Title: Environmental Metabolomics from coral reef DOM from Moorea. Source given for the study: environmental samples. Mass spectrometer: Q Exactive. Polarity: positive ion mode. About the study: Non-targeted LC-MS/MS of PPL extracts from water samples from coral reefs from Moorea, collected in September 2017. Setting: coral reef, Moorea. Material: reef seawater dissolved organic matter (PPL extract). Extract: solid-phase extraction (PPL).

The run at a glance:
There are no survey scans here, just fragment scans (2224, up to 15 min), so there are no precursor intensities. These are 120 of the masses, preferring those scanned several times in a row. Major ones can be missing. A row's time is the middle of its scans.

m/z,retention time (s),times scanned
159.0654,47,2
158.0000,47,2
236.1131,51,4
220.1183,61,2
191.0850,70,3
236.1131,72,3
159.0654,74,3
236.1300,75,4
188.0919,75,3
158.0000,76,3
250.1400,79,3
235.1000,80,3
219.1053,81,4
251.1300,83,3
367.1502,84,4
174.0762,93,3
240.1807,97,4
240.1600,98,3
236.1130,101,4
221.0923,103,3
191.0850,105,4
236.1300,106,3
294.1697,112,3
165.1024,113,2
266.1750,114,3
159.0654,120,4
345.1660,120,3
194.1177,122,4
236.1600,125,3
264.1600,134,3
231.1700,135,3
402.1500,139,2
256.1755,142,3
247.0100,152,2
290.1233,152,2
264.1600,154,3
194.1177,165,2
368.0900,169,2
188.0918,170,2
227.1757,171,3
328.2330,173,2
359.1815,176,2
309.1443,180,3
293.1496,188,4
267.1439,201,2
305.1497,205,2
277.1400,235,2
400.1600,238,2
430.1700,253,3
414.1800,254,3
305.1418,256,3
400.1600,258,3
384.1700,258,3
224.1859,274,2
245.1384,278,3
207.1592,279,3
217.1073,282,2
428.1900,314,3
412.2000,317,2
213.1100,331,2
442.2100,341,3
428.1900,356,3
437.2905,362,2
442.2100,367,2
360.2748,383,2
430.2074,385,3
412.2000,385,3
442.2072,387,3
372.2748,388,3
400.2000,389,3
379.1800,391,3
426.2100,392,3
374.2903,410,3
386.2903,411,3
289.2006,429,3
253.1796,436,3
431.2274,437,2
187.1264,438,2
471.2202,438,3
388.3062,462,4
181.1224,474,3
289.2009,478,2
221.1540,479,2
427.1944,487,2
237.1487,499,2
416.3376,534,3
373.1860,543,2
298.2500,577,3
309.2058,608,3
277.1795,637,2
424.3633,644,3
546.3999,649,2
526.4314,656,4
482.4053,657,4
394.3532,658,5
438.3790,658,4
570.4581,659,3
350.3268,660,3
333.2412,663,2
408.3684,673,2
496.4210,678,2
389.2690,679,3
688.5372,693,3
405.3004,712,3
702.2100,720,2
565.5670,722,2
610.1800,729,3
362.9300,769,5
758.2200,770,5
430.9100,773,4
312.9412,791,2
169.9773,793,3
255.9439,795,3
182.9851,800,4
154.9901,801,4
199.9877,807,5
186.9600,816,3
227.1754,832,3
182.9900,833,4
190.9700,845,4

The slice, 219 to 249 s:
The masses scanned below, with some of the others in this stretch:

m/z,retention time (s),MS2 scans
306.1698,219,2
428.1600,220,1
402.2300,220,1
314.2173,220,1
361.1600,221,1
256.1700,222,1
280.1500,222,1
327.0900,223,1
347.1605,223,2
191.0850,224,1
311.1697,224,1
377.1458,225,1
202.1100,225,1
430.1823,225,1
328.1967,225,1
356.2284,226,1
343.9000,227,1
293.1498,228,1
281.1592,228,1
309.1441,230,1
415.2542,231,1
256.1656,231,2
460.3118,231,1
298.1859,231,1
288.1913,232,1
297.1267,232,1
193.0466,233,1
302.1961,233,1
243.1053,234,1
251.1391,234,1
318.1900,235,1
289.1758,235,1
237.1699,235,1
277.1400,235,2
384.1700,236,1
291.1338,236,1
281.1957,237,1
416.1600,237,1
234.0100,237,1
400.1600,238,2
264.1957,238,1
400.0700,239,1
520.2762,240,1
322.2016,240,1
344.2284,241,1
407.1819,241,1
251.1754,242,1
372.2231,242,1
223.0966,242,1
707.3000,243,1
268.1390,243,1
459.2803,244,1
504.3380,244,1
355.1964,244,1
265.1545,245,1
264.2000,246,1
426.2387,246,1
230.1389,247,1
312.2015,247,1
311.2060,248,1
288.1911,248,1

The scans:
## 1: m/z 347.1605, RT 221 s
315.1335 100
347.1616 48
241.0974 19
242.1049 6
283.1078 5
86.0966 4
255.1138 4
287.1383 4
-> Tentatively COc1cc(-c2nc3c(n2O)C(=O)CC(C)(C)C3)cc(OC)c1OC or a related isomer (C18H22N2O5, [M+H]+).
Fragment ions:
  347.1616 C18H23N2O5+ (precursor)
  315.1335 C17H19N2O4+ (loss of CH4O)
  287.1383 C16H19N2O3+ (loss of C2H4O2)
  283.1078 C16H15N2O3+
  255.1138 C15H15N2O2+ (loss of C3H8O3)
  241.0974 C14H13N2O2+ (loss of C4H10O3)
  86.0966 C5H12N+

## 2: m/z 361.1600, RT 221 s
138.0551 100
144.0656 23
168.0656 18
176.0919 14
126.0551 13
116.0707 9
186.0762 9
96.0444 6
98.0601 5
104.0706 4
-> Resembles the [M+H]+ spectrum of (anNAM)-A (CC(=O)NC1C2OCC(O2)C(O)C1OC(C)C(=O)NC(C)C(=O)O, m/z 347.1449); the precursor differs by +CH2. (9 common, 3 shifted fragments) So [M+H]+ of C15H24N2O8. The link is tentative.
Fragment ions:
  186.0762 C8H12NO4+ (loss of C7H13NO4)
  176.0919 C7H14NO4+ (loss of C8H11NO4)
  168.0656 C8H10NO3+ (loss of C7H15NO5)
  144.0656 C6H10NO3+
  138.0551 C7H8NO2+
  126.0551 C6H8NO2+
  104.0706 C4H10NO2+
  98.0601 C5H8NO+

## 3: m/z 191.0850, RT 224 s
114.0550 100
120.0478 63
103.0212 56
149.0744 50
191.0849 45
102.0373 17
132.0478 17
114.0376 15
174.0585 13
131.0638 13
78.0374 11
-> Composition C7H15N2O2S+; not identified further. Class: Carboxylic acids and derivatives.
Fragment ions:
  191.0849 C7H15N2O2S+ (precursor)
  174.0585 C7H12NO2S+ (loss of NH3)
  149.0744 C5H13N2OS+ (loss of C2H2O)
  132.0478 C5H10NOS+ (loss of C2H5NO)
  131.0638 C5H11N2S+ (loss of C2H4O2)
  120.0478 C4H10NOS+ (loss of C3H5NO)
  114.0550 C5H8NO2+ (loss of C2H7NS)
  114.0376 C5H8NS+ (loss of C2H7NO2)
  103.0212 C4H7OS+ (loss of C3H8N2O)
  102.0373 C4H8NS+ (loss of C3H7NO2)
  78.0374 C2H8NS+ (loss of C5H7NO2)

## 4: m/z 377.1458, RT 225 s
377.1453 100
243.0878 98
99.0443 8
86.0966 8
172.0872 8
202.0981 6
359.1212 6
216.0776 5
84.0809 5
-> Level 3: C17H20N4O6 | [M+H]+ | Riboflavin or isomer | Cc1cc2nc3c(=O)[nH]c(=O)nc-3n(CC(O)C(O)C(O)CO)c2cc1C. Compound class: Organoheterocyclic compounds > Pteridines and derivatives.
Fragment ions:
  377.1453 C17H21N4O6+ (precursor)
  243.0878 C12H11N4O2+ (loss of C5H10O4)
  216.0776 C11H10N3O2+ (loss of C6H11NO4)
  172.0872 C10H10N3+
  99.0443 C5H7O2+

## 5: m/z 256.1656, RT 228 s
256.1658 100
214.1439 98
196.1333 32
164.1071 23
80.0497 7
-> Composition C12H22N3O3+; not identified further.
Fragment ions:
  256.1658 C12H22N3O3+ (precursor)
  214.1439 C11H20NO3+ (loss of CH2N2)
  196.1333 C11H18NO2+ (loss of CH4N2O)
  164.1071 C10H14NO+ (loss of C2H8N2O2)
  80.0497 C5H6N+ (loss of C7H16N2O3)

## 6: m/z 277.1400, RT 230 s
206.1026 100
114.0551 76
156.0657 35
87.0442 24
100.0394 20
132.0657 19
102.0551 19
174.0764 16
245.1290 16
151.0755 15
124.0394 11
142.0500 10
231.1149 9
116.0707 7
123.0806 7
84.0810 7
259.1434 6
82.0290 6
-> Composition C11H21N2O6+; not identified further. Class: Carboxylic acids and derivatives.
Fragment ions:
  206.1026 C8H16NO5+ (loss of C3H5NO)
  174.0764 C7H12NO4+ (loss of C4H9NO2)
  156.0657 C7H10NO3+ (loss of C4H11NO3)
  151.0755 C9H11O2+
  142.0500 C6H8NO3+ (loss of C5H13NO3)
  132.0657 C5H10NO3+ (loss of C6H11NO3)
  124.0394 C6H6NO2+
  123.0806 C8H11O+ (loss of C3H10N2O5)
  116.0707 C5H10NO2+ (loss of C6H11NO4)
  114.0551 C5H8NO2+ (loss of C6H13NO4)
  102.0551 C4H8NO2+ (loss of C7H13NO4)
  100.0394 C4H6NO2+ (loss of C7H15NO4)
  87.0442 C4H7O2+ (loss of C7H14N2O4)
  84.0810 C5H10N+ (loss of C6H11NO6)
  82.0290 C4H4NO+ (loss of C7H17NO5)

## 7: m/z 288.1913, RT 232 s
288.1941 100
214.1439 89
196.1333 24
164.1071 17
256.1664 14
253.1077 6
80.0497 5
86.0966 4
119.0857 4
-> Fragments with one fitting formula: 80.0497 C5H6N+. Ranked ion formulas (unconfirmed): C13H26N3O4+, score 0.13. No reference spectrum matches.

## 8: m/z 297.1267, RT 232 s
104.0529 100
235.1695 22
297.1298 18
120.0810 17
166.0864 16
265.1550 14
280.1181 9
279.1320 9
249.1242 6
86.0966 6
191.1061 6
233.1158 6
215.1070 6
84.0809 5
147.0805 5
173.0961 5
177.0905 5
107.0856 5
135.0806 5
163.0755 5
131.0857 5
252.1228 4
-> Fragments with one fitting formula: 120.0810 C8H10N+, 86.0966 C5H12N+. Possible markers: 120.0810 (phenylalanine immonium). Ranked ion formulas (unconfirmed): C14H21N2O3S+, score 0.36. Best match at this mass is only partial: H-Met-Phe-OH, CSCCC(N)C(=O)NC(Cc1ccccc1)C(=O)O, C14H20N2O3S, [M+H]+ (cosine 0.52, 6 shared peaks).

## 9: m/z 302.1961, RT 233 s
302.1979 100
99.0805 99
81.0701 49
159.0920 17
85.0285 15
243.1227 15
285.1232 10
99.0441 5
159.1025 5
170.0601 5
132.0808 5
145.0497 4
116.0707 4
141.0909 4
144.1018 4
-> Composition C15H28NO5+; not identified further.
Fragment ions:
  302.1979 C15H28NO5+ (precursor)
  243.1227 C12H19O5+ (loss of C3H9N)
  159.1025 C8H15O3+ (loss of C7H13NO2)
  145.0497 C6H9O4+ (loss of C9H19NO)
  144.1018 C7H14NO2+ (loss of C8H14O3)
  141.0909 C8H13O2+ (loss of C7H15NO3)
  132.0808 C9H10N+
  116.0707 C5H10NO2+ (loss of C10H18O3)
  99.0805 C6H11O+
  99.0441 C5H7O2+
  85.0285 C4H5O2+
  81.0701 C6H9+

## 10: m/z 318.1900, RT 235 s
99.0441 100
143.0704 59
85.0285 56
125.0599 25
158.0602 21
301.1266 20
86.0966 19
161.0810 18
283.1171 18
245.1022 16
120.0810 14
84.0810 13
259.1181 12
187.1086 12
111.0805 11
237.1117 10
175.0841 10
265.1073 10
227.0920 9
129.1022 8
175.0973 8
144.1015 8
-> Level 3: CAR 8:1;O2 | C15H27NO6 | [M+H]+.
Fragment ions:
  259.1181 C12H19O6+ (loss of C3H9N)
  245.1022 C11H17O6+ (loss of C4H11N)
  237.1117 C13H17O4+
  175.0973 C8H15O4+ (loss of C7H13NO2)
  161.0810 C7H13O4+ (loss of C8H15NO2)
  158.0602 C10H8NO+
  144.1015 C7H14NO2+ (loss of C8H14O4)
  143.0704 C7H11O3+ (loss of C8H17NO3)
  125.0599 C7H9O2+ (loss of C8H19NO4)
  120.0810 C8H10N+
  111.0805 C7H11O+
  99.0441 C5H7O2+
  86.0966 C5H12N+
  85.0285 C4H5O2+
  84.0810 C5H10N+

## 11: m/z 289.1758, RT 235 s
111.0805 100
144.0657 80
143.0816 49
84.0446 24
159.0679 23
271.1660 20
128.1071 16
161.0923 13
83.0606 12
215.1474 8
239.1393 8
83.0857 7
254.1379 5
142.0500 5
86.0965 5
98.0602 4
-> C13H25N2O5+; most likely C13H24N2O5 as [M+H]+. No structure assigned. Class: Carboxylic acids and derivatives.
Fragment ions:
  271.1660 C13H23N2O4+ (loss of H2O)
  254.1379 C13H20NO4+ (loss of H2O + NH3)
  239.1393 C12H19N2O3+
  161.0923 C6H13N2O3+ (loss of C7H12O2)
  159.0679 C10H9NO+•
  144.0657 C6H10NO3+ (loss of C7H15NO2)
  143.0816 C6H11N2O2+ (loss of C7H14O3)
  142.0500 C6H8NO3+ (loss of C7H17NO2)
  128.1071 C7H14NO+ (loss of C6H11NO4)
  111.0805 C7H11O+ (loss of C6H14N2O4)
  98.0602 C5H8NO+ (loss of C8H17NO4)
  86.0965 C5H12N+
  84.0446 C4H6NO+
  83.0857 C6H11+
  83.0606 C4H7N2+

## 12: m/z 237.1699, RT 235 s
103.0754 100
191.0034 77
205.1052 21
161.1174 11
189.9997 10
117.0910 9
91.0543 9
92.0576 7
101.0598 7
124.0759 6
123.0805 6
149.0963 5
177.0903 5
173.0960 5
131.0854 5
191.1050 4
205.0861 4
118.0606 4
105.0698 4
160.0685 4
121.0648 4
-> C11H25O5+; most likely C11H24O5 as [M+H]+. No structure assigned. Class: Organooxygen compounds.
Fragment ions:
  161.1174 C8H17O3+ (loss of C3H8O2)
  149.0963 C10H13O+
  123.0805 C8H11O+
  121.0648 C8H9O+
  117.0910 C6H13O2+ (loss of C5H12O3)
  105.0698 C8H9+
  103.0754 C5H11O2+ (loss of C6H14O3)
  101.0598 C5H9O2+
  91.0543 C7H7+

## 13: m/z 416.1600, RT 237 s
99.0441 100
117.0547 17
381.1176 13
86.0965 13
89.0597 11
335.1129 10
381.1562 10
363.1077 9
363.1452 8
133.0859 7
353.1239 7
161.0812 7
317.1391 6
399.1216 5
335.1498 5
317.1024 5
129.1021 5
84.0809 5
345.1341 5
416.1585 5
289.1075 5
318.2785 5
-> Fragments with one fitting formula: 161.0812 C7H13O4+, 133.0859 C6H13O3+, 117.0547 C5H9O3+, 99.0441 C5H7O2+, 89.0597 C4H9O2+, 86.0965 C5H12N+. Formula: undetermined. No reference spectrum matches.

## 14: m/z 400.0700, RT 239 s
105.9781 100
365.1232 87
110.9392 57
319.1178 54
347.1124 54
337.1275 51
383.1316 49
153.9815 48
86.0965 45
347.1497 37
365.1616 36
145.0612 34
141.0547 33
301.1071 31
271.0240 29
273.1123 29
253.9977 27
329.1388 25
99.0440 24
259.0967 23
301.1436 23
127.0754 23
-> Fragments with one fitting formula: 145.0612 C5H9N2O3+, 141.0547 C7H9O3+, 127.0754 C7H11O2+, 99.0440 C5H7O2+, 86.0965 C5H12N+. Possible markers: 86.0965 (leucine or isoleucine immonium). Formula: undetermined. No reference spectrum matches.

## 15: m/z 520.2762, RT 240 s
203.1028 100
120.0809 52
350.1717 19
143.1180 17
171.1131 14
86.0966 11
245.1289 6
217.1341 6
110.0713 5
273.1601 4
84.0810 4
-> C25H38N5O7+; most likely C25H37N5O7 as [M+H]+. No structure assigned. Class: Polypeptides.
Fragment ions:
  350.1717 C17H24N3O5+ (loss of C8H14N2O2)
  273.1601 C16H21N2O2+
  245.1289 C14H17N2O2+
  217.1341 C13H17N2O+
  203.1028 C8H15N2O4+
  171.1131 C8H15N2O2+
  143.1180 C7H15N2O+
  120.0809 C8H10N+
  110.0713 C5H8N3+
  86.0966 C5H12N+
  84.0810 C5H10N+

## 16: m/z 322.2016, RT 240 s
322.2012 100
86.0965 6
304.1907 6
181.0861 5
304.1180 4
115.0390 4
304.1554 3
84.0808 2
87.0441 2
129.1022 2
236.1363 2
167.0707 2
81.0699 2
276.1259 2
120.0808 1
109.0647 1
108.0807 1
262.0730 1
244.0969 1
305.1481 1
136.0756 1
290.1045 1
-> Composition C18H28NO4+; not identified further.
Fragment ions:
  322.2012 C18H28NO4+ (precursor)
  304.1907 C18H26NO3+ (loss of H2O)
  181.0861 C10H13O3+ (loss of C8H15NO)
  167.0707 C9H11O3+ (loss of C9H17NO)
  136.0756 C8H10NO+ (loss of C10H18O3)
  120.0808 C8H10N+
  115.0390 C5H7O3+
  109.0647 C7H9O+
  108.0807 C7H10N+
  87.0441 C4H7O2+
  86.0965 C5H12N+
  84.0808 C5H10N+
  81.0699 C6H9+

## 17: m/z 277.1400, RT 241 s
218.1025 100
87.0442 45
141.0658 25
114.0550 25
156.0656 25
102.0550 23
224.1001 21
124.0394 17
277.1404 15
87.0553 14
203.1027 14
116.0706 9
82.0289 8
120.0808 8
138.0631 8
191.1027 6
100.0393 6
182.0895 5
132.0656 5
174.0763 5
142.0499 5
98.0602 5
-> Best ion formula, uncertain: C11H21N2O6+. This scan alone may not settle the call.
Fragment ions:
  277.1404 C11H21N2O6+ (precursor)
  218.1025 C9H16NO5+ (loss of C2H5NO)
  203.1027 C8H15N2O4+ (loss of C3H6O2)
  191.1027 C7H15N2O4+ (loss of C4H6O2)
  174.0763 C7H12NO4+ (loss of C4H9NO2)
  156.0656 C7H10NO3+ (loss of C4H11NO3)
  142.0499 C6H8NO3+ (loss of C5H13NO3)
  141.0658 C6H9N2O2+ (loss of C5H12O4)
  132.0656 C5H10NO3+ (loss of C6H11NO3)
  124.0394 C6H6NO2+
  120.0808 C8H10N+
  116.0706 C5H10NO2+ (loss of C6H11NO4)
  114.0550 C5H8NO2+ (loss of C6H13NO4)
  102.0550 C4H8NO2+ (loss of C7H13NO4)
  100.0393 C4H6NO2+ (loss of C7H15NO4)
  98.0602 C5H8NO+ (loss of C6H13NO5)
  87.0553 C3H7N2O+ (loss of C8H14O5)
  87.0442 C4H7O2+ (loss of C7H14N2O4)
  82.0289 C4H4NO+ (loss of C7H17NO5)

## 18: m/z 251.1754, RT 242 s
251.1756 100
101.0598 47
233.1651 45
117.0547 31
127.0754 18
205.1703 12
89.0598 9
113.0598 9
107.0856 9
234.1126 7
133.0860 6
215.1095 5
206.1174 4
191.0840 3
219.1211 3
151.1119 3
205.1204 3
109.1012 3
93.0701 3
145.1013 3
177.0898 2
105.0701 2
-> C14H23N2O2+; most likely C14H22N2O2 as [M+H]+. No structure assigned.
Fragment ions:
  251.1756 C14H23N2O2+ (precursor)
  233.1651 C14H21N2O+ (loss of H2O)
  206.1174 C12H16NO2+ (loss of C2H7N)
  205.1703 C13H21N2+ (loss of CH2O2)
  151.1119 C10H15O+ (loss of C4H8N2O)
  145.1013 C11H13+ (loss of C3H10N2O2)
  127.0754 C7H11O2+ (loss of C7H12N2)
  113.0598 C6H9O2+ (loss of C8H14N2)
  109.1012 C8H13+ (loss of C6H10N2O2)
  107.0856 C8H11+ (loss of C6H12N2O2)
  105.0701 C8H9+ (loss of C6H14N2O2)
  101.0598 C5H9O2+ (loss of C9H14N2)
  93.0701 C7H9+ (loss of C7H14N2O2)

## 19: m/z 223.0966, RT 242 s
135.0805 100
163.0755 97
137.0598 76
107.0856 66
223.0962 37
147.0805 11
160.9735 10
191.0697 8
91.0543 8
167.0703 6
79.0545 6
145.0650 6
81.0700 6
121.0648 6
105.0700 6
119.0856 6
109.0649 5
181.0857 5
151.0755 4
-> Composition C12H15O4+; not identified further.
Fragment ions:
  223.0962 C12H15O4+ (precursor)
  191.0697 C11H11O3+ (loss of CH4O)
  181.0857 C10H13O3+ (loss of C2H2O)
  167.0703 C9H11O3+ (loss of C3H4O)
  163.0755 C10H11O2+ (loss of C2H4O2)
  151.0755 C9H11O2+ (loss of C3H4O2)
  147.0805 C10H11O+ (loss of C2H4O3)
  145.0650 C10H9O+ (loss of C2H6O3)
  137.0598 C8H9O2+ (loss of C4H6O2)
  135.0805 C9H11O+ (loss of C3H4O3)
  121.0648 C8H9O+ (loss of C4H6O3)
  119.0856 C9H11+ (loss of C3H4O4)
  109.0649 C7H9O+ (loss of C5H6O3)
  107.0856 C8H11+ (loss of C4H4O4)
  105.0700 C8H9+ (loss of C4H6O4)
  91.0543 C7H7+ (loss of C5H8O4)
  81.0700 C6H9+ (loss of C6H6O4)
  79.0545 C6H7+ (loss of C6H8O4)

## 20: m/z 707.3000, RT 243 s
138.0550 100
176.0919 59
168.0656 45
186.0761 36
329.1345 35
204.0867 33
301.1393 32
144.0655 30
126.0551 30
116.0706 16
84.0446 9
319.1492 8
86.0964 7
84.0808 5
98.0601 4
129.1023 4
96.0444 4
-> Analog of (NAG)(anNAM)-Ae (CC(=O)NC1C(OC2C3COC(O3)C(NC(C)=O)C2OC(C)C(=O)NC(C)C(=O)NC(CCC(=O)O)C(=O)O)OC(CO)C(O)C1O); mass difference +28.0313, +C2H4. 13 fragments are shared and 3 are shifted. That gives C29H46N4O16 ([M+H]+).
Fragment ions:
  329.1345 C14H21N2O7+
  301.1393 C13H21N2O6+
  204.0867 C8H14NO5+
  186.0761 C8H12NO4+
  176.0919 C7H14NO4+
  168.0656 C8H10NO3+
  144.0655 C6H10NO3+
  138.0550 C7H8NO2+
  126.0551 C6H8NO2+
  116.0706 C5H10NO2+
  98.0601 C5H8NO+
  96.0444 C5H6NO+
  84.0446 C4H6NO+

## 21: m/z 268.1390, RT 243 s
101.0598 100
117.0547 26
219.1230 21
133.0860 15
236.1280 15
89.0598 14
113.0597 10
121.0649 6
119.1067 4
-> C10H22NO7+; most likely C10H18O7 as [M+NH4]+. No structure assigned.
Fragment ions:
  133.0860 C6H13O3+ (loss of C4H9NO4)
  121.0649 C8H9O+
  119.1067 C6H15O2+ (loss of C4H7NO5)
  117.0547 C5H9O3+ (loss of C5H13NO4)
  113.0597 C6H9O2+
  101.0598 C5H9O2+ (loss of C5H13NO5)
  89.0598 C4H9O2+ (loss of C6H13NO5)

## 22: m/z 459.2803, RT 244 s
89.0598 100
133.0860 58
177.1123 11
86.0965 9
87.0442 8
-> Composition C20H43O11+; not identified further. Class: Organooxygen compounds. May be an in-source fragment.
Fragment ions:
  177.1123 C8H17O4+
  133.0860 C6H13O3+
  89.0598 C4H9O2+
  87.0442 C4H7O2+

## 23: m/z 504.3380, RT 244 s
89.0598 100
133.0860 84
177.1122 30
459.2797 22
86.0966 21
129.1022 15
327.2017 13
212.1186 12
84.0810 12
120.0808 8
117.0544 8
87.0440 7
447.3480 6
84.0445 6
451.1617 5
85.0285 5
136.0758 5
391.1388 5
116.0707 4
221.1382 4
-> Composition C22H50NO11+; not identified further.
Fragment ions:
  459.2797 C20H43O11+ (loss of C2H7N)
  327.2017 C14H31O8+ (loss of C8H19NO3)
  221.1382 C10H21O5+
  177.1122 C8H17O4+
  133.0860 C6H13O3+
  117.0544 C5H9O3+
  89.0598 C4H9O2+
  87.0440 C4H7O2+
  85.0285 C4H5O2+

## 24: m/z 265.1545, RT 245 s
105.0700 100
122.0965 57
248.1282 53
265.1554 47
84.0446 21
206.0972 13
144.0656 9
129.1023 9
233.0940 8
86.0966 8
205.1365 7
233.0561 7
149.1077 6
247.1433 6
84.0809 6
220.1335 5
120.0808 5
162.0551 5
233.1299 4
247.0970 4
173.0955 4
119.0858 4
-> Composition C14H21N2O3+; not identified further.
Fragment ions:
  265.1554 C14H21N2O3+ (precursor)
  248.1282 C14H18NO3+ (loss of NH3)
  247.1433 C14H19N2O2+ (loss of H2O)
  220.1335 C13H18NO2+ (loss of CH3NO)
  173.0955 C12H13O+ (loss of C2H8N2O2)
  162.0551 C9H8NO2+ (loss of C5H13NO)
  149.1077 C9H13N2+ (loss of C5H8O3)
  144.0656 C6H10NO3+ (loss of C8H11N)
  129.1023 C6H13N2O+ (loss of C8H8O2)
  122.0965 C8H12N+ (loss of C6H9NO3)
  120.0808 C8H10N+ (loss of C6H11NO3)
  119.0858 C9H11+ (loss of C5H10N2O3)
  105.0700 C8H9+ (loss of C6H12N2O3)
  86.0966 C5H12N+ (loss of C9H9NO3)
  84.0809 C5H10N+ (loss of C9H11NO3)
  84.0446 C4H6NO+ (loss of C10H15NO2)

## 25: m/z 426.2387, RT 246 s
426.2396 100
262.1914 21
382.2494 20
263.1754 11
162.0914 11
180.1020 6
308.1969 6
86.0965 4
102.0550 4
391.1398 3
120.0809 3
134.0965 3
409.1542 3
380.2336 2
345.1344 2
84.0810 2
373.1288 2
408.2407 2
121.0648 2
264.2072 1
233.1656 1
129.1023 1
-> Best formula C24H31N3O4 as [M+H]+; not identified further.
Fragment ions:
  426.2396 C24H32N3O4+ (precursor)
  382.2494 C23H32N3O2+ (loss of CO2)
  380.2336 C23H30N3O2+ (loss of CH2O2)
  308.1969 C16H26N3O3+ (loss of C8H6O)
  264.2072 C15H26N3O+ (loss of C9H6O3)
  263.1754 C15H23N2O2+ (loss of C9H9NO2)
  262.1914 C15H24N3O+ (loss of C9H8O3)
  233.1656 C14H21N2O+ (loss of C10H11NO3)
  180.1020 C10H14NO2+
  162.0914 C10H12NO+
  134.0965 C9H12N+
  129.1023 C6H13N2O+
  121.0648 C8H9O+
  120.0809 C8H10N+
  102.0550 C4H8NO2+
  86.0965 C5H12N+
  84.0810 C5H10N+

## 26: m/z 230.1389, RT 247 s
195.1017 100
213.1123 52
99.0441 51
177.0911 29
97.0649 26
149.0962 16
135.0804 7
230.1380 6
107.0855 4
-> Composition C11H20NO4+; not identified further. Class: Lactones.
Fragment ions:
  230.1380 C11H20NO4+ (precursor)
  213.1123 C11H17O4+ (loss of NH3)
  195.1017 C11H15O3+ (loss of H2O + NH3)
  177.0911 C11H13O2+ (loss of 2 H2O + NH3)
  149.0962 C10H13O+
  135.0804 C9H11O+
  107.0855 C8H11+ (loss of C3H9NO4)
  99.0441 C5H7O2+ (loss of C6H13NO2)
  97.0649 C6H9O+ (loss of C5H11NO3)

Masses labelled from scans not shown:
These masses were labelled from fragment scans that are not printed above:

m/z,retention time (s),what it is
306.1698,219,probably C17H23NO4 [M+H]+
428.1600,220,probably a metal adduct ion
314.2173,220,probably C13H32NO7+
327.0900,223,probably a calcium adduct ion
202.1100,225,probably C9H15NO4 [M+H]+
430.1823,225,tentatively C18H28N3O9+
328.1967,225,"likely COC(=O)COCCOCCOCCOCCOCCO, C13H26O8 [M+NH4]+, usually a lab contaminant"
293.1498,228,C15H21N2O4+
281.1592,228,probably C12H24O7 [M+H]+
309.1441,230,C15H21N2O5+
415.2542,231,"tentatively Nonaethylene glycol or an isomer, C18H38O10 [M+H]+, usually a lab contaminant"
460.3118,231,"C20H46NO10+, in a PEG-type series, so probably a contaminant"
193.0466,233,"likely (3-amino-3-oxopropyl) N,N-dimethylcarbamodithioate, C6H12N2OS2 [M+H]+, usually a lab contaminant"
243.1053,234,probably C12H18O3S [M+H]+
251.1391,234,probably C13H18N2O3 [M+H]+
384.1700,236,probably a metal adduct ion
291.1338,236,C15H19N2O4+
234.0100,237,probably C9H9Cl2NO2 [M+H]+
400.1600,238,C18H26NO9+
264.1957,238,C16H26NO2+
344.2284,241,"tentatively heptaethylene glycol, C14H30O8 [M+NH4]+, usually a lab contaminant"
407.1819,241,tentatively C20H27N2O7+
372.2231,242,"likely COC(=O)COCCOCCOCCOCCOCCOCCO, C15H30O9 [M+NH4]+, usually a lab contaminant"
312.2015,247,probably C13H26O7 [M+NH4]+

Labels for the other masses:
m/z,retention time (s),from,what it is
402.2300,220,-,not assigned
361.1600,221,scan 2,probably C15H24N2O8 [M+H]+
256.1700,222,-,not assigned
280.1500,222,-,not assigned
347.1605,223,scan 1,"tentatively COc1cc(-c2nc3c(n2O)C(=O)CC(C)(C)C3)cc(OC)c1OC or an isomer, C18H22N2O5 [M+H]+"
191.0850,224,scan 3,C7H15N2O2S+
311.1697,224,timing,"probably [M+H]+ of the molecule that gives 328.1967 (likely COC(=O)COCCOCCOCCOCCOCCO), usually a lab contaminant"
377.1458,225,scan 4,"tentatively Riboflavin or an isomer, C17H20N4O6 [M+H]+"
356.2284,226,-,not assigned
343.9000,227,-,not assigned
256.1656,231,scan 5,C12H22N3O3+
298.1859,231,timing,probably [M+NH4]+ of the molecule that gives 281.1592 (C12H24O7)
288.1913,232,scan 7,not assigned
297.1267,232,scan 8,not assigned
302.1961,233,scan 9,C15H28NO5+
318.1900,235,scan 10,"CAR 8:1;O2, C15H27NO6 [M+H]+"
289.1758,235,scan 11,probably C13H24N2O5 [M+H]+
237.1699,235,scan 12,probably C11H24O5 [M+H]+
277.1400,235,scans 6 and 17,C11H21N2O6+
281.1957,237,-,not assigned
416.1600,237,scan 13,not assigned
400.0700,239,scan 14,not assigned
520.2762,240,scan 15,probably C25H37N5O7 [M+H]+
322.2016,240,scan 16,C18H28NO4+
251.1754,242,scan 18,probably C14H22N2O2 [M+H]+
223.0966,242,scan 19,C12H15O4+
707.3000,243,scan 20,probably C29H46N4O16 [M+H]+
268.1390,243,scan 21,probably C10H18O7 [M+NH4]+
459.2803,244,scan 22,"C20H43O11+, in a PEG-type series, so probably a contaminant"
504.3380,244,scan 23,"C22H50NO11+, in a PEG-type series, so probably a contaminant"
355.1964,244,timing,"probably [M+H]+ of the molecule that gives 372.2231 (likely COC(=O)COCCOCCOCCOCCOCCOCCO), usually a lab contaminant"
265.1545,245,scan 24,C14H21N2O3+
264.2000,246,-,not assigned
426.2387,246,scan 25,probably C24H31N3O4 [M+H]+
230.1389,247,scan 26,C11H20NO4+
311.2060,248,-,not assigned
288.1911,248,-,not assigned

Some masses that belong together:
- At 225 s, 2 masses probably come from one molecule, likely COC(=O)COCCOCCOCCOCCOCCO (C13H26O8), usually a lab contaminant: 328.1967 [M+NH4]+ and 311.1697 [M+H]+.
- At 228 s, 2 masses probably come from one molecule, C12H24O7: 281.1592 [M+H]+ and 298.1859 [M+NH4]+.
- At 242 s, 2 masses probably come from one molecule, likely COC(=O)COCCOCCOCCOCCOCCOCCO (C15H30O9), usually a lab contaminant: 372.2231 [M+NH4]+ and 355.1964 [M+H]+.